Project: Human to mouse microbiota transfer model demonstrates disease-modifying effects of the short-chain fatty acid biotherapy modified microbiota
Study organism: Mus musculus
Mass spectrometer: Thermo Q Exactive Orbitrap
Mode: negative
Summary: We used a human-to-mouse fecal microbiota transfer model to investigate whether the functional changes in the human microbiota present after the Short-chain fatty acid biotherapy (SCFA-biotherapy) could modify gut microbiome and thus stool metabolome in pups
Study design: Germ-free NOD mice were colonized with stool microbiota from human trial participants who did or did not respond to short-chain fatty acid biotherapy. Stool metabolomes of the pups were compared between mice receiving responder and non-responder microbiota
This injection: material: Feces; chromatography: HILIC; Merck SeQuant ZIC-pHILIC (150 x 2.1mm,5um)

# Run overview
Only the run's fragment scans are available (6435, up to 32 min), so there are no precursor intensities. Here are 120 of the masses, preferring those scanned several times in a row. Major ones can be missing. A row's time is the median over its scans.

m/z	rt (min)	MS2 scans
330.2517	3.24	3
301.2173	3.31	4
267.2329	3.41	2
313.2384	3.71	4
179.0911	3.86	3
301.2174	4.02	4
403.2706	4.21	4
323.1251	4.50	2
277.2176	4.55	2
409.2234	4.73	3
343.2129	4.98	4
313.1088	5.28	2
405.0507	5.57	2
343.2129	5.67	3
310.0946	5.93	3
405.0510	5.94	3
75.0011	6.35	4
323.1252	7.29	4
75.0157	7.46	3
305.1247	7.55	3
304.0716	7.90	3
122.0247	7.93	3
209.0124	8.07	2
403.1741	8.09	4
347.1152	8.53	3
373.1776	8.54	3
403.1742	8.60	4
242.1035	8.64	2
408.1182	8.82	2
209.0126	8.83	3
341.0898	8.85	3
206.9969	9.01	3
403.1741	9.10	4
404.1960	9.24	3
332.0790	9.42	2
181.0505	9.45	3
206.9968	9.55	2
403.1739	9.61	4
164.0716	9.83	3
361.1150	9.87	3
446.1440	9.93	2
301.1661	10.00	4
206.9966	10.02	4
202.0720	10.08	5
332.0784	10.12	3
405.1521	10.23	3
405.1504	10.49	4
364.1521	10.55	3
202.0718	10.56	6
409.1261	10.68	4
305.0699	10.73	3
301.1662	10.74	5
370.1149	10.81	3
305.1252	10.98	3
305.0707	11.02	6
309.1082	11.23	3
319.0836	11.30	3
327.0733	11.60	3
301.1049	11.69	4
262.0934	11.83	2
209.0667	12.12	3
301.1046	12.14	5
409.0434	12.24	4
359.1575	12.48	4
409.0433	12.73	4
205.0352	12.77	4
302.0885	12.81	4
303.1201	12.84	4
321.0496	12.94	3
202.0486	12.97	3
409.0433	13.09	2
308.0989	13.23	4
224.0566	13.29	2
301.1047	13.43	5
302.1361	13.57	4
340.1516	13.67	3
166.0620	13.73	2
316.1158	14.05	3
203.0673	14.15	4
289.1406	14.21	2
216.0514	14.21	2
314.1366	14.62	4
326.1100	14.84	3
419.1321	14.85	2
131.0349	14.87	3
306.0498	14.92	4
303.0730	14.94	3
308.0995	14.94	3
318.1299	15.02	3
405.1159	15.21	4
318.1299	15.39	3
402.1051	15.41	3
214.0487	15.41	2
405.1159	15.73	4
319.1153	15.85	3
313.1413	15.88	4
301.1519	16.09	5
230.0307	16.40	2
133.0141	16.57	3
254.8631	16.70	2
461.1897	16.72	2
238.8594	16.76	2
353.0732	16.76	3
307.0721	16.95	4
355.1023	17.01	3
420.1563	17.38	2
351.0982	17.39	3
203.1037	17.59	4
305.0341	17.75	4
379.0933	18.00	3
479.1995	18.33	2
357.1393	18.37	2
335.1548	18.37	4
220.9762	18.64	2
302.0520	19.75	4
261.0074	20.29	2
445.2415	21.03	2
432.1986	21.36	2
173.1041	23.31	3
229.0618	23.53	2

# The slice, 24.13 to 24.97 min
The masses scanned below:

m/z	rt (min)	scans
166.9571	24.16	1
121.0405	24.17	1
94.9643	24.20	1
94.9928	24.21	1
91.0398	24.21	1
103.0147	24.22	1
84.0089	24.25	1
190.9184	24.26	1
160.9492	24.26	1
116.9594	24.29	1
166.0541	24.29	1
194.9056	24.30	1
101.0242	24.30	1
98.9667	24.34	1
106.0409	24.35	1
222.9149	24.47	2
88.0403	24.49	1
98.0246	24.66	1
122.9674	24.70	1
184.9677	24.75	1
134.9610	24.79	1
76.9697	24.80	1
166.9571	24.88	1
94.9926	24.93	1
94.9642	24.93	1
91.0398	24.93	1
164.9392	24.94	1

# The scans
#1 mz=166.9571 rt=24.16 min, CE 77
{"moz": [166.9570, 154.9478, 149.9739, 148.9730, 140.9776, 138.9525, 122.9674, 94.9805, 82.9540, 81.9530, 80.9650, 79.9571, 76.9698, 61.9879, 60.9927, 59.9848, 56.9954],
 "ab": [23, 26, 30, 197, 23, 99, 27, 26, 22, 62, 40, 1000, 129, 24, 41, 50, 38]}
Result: Reads as inorganic or metal-containing ion.

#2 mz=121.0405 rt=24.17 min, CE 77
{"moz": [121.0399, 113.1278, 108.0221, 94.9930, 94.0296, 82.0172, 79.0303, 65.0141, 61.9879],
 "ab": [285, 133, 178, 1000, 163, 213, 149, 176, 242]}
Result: Losses from the precursor: HCN to 94.0296, C2H2O to 79.0303. Low-mass fragments fit 94.0296 C5H4NO-, 79.0303 C4H3N2-. Formula: undetermined. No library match.

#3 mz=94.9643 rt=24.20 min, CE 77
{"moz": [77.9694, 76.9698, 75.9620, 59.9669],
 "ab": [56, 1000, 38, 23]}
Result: Reads as inorganic or metal-containing ion. The spectrum may be mixed.

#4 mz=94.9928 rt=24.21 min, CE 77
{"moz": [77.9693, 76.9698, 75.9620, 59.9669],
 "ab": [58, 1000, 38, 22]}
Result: Reads as inorganic or metal-containing ion. The spectrum may be mixed.

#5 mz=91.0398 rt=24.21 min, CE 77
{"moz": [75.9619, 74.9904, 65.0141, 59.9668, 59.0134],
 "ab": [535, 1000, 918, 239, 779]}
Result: Losses from the precursor: CH4O to 59.0134. C3H7O3-; most likely C3H8O3 as [M-H]-. No structure assigned. The spectrum may be mixed.

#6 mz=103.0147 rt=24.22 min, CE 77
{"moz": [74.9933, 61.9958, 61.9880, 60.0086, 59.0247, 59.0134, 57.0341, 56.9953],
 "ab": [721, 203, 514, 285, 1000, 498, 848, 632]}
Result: Losses from the precursor: CO2 to 59.0247. Composition C2H3N2O3-; not identified further. The spectrum may be mixed.

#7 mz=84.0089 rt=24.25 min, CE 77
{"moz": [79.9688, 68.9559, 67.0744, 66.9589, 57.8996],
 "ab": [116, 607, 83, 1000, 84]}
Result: Tentative composition C3H2NO2-.

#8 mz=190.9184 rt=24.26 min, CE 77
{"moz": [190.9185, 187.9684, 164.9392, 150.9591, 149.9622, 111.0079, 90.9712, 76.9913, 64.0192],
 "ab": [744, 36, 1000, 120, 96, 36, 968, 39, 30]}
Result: Reads as inorganic or metal-containing ion.

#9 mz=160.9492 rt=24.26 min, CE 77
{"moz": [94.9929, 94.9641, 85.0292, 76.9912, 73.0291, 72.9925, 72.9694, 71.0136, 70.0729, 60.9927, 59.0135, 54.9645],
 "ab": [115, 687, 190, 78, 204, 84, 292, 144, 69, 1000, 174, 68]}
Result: Formula: undetermined. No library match.

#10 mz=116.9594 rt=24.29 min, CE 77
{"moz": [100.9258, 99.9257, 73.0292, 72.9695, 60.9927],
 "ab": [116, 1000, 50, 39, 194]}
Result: Reads as inorganic or metal-containing ion. The spectrum may be mixed.

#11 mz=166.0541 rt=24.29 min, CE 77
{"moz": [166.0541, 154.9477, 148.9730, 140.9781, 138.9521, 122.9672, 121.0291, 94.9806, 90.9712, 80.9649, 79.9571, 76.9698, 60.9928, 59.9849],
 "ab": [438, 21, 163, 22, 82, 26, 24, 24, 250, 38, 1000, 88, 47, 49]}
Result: C5H12NO3S-; most likely C5H13NO3S as [M-H]-. No structure assigned. Class: Organic sulfonic acids and derivatives.
Ranked candidates for C5H13NO3S [M-H]-:
0.11 2-(propylamino)ethanesulfonic acid, CCCNCCS(=O)(=O)O
0.04 2-(propan-2-ylamino)ethanesulfonic acid, CC(C)NCCS(=O)(=O)O
0.85 something else

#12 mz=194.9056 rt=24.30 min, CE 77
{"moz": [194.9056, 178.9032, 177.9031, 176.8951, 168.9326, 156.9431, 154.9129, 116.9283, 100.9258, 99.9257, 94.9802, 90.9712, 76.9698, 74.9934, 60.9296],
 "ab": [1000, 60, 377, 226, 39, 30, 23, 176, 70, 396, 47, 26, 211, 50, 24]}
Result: Reads as inorganic or metal-containing ion.

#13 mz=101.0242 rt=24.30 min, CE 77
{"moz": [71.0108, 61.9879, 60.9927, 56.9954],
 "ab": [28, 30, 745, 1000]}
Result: Tentative composition C4H5O3-. This spectrum alone may not be enough to confirm it. Some main peaks are unassigned, so the spectrum may be mixed. The spectrum may be mixed.

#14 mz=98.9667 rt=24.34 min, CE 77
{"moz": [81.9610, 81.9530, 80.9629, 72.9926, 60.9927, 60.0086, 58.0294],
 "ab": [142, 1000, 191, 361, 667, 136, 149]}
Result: Formula: undetermined. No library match.

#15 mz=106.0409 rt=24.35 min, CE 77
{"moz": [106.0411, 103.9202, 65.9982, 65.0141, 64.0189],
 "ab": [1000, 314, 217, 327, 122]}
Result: Tentative composition C5H4N3-.

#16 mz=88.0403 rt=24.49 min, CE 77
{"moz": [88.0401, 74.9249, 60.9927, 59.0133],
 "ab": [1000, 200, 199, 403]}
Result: C3H6NO2-; most likely C3H7NO2 as [M-H]-. No structure assigned.
Ranked candidates for C3H7NO2 [M-H]-:
0.14 beta-Alanine, NCCC(=O)O
0.86 something else

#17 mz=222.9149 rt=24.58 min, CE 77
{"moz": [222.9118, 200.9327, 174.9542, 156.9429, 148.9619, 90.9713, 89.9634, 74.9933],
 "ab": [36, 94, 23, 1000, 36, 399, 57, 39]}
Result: Reads as inorganic or metal-containing ion.

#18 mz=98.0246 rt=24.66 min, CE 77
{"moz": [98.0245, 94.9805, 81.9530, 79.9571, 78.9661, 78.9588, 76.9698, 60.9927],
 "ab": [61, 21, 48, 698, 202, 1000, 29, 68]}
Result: Tentative composition C4H4NO2-.

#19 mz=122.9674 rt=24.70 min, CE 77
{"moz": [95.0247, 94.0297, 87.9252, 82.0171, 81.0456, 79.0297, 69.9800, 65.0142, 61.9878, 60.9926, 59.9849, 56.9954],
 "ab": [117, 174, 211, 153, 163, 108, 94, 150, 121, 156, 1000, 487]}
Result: Formula: undetermined. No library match.

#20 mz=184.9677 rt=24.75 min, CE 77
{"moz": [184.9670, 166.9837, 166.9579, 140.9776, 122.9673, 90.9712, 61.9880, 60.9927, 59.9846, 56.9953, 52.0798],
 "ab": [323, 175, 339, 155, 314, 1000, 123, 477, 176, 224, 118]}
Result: Reads as inorganic or metal-containing ion.

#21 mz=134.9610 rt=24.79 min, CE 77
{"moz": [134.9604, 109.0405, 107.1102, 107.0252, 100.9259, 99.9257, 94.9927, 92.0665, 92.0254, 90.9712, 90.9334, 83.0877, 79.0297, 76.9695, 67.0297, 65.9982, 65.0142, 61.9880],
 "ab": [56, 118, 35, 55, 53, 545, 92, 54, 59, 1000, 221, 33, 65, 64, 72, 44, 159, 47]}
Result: Losses from the precursor: CO2 to 90.9712. Formula: undetermined. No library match.

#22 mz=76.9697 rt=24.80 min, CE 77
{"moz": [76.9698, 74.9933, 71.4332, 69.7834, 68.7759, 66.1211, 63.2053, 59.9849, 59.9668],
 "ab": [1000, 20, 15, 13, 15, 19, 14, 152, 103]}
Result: Reads as inorganic or metal-containing ion. The spectrum may be mixed.

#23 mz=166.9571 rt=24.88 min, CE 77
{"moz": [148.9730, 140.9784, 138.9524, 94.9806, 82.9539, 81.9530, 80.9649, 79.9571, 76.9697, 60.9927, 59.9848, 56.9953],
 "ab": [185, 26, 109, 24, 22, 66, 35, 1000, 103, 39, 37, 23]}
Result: Reads as inorganic or metal-containing ion.

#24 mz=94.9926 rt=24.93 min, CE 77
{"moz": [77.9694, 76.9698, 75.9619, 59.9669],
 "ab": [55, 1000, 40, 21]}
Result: Reads as inorganic or metal-containing ion. The spectrum may be mixed.

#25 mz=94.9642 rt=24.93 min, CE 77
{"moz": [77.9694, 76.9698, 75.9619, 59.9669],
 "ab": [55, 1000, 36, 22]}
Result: Reads as inorganic or metal-containing ion. The spectrum may be mixed.

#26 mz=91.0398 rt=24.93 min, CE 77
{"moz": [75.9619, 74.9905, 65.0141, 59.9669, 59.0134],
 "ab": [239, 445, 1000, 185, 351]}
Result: Losses from the precursor: CH4O to 59.0134. C3H7O3-; most likely C3H8O3 as [M-H]-. No structure assigned. The spectrum may be mixed.

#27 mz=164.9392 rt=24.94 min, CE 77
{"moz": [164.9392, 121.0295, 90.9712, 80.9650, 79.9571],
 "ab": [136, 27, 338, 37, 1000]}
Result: Reads as inorganic or metal-containing ion.

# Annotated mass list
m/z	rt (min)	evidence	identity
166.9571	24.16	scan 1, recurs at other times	probably an inorganic or metal-containing ion (perhaps background, or a peak's tail)
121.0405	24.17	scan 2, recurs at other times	unknown (perhaps background, or a peak's tail)
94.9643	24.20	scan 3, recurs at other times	probably an inorganic or metal-containing ion (perhaps background, or a peak's tail)
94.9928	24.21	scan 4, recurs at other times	probably an inorganic or metal-containing ion (perhaps background, or a peak's tail)
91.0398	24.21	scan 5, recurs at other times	probably C3H8O3 [M-H]- (the spectrum may be mixed) (perhaps background, or a peak's tail)
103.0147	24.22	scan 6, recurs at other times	probably C2H3N2O3- (the spectrum may be mixed) (perhaps background, or a peak's tail)
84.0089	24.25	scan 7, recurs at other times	tentatively C3H2NO2- (perhaps background, or a peak's tail)
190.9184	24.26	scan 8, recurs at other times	probably an inorganic or metal-containing ion (perhaps background, or a peak's tail)
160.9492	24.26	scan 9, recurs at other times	unknown (perhaps background, or a peak's tail)
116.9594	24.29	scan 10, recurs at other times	probably an inorganic or metal-containing ion (perhaps background, or a peak's tail)
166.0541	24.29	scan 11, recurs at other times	probably C5H13NO3S [M-H]- (perhaps background, or a peak's tail)
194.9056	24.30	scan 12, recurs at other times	probably an inorganic or metal-containing ion (perhaps background, or a peak's tail)
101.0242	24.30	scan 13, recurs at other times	tentatively C4H5O3- (the spectrum may be mixed) (perhaps background, or a peak's tail)
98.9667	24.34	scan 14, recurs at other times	unknown (perhaps background, or a peak's tail)
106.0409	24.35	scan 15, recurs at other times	tentatively C5H4N3- (perhaps background, or a peak's tail)
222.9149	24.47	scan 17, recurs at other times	probably an inorganic or metal-containing ion (perhaps background, or a peak's tail)
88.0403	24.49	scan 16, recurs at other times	probably C3H7NO2 [M-H]- (perhaps background, or a peak's tail)
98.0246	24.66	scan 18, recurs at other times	tentatively C4H4NO2- (perhaps background, or a peak's tail)
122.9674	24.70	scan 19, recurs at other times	unknown (perhaps background, or a peak's tail)
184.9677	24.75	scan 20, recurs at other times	probably an inorganic or metal-containing ion (perhaps background, or a peak's tail)
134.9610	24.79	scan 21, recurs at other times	unknown (perhaps background, or a peak's tail)
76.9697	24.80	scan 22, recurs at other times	probably an inorganic or metal-containing ion (perhaps background, or a peak's tail)
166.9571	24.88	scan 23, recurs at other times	probably an inorganic or metal-containing ion (perhaps background, or a peak's tail)
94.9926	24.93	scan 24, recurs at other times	probably an inorganic or metal-containing ion (perhaps background, or a peak's tail)
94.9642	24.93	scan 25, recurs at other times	probably an inorganic or metal-containing ion (perhaps background, or a peak's tail)
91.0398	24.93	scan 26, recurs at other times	probably C3H8O3 [M-H]- (the spectrum may be mixed) (perhaps background, or a peak's tail)
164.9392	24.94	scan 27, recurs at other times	probably an inorganic or metal-containing ion (perhaps background, or a peak's tail)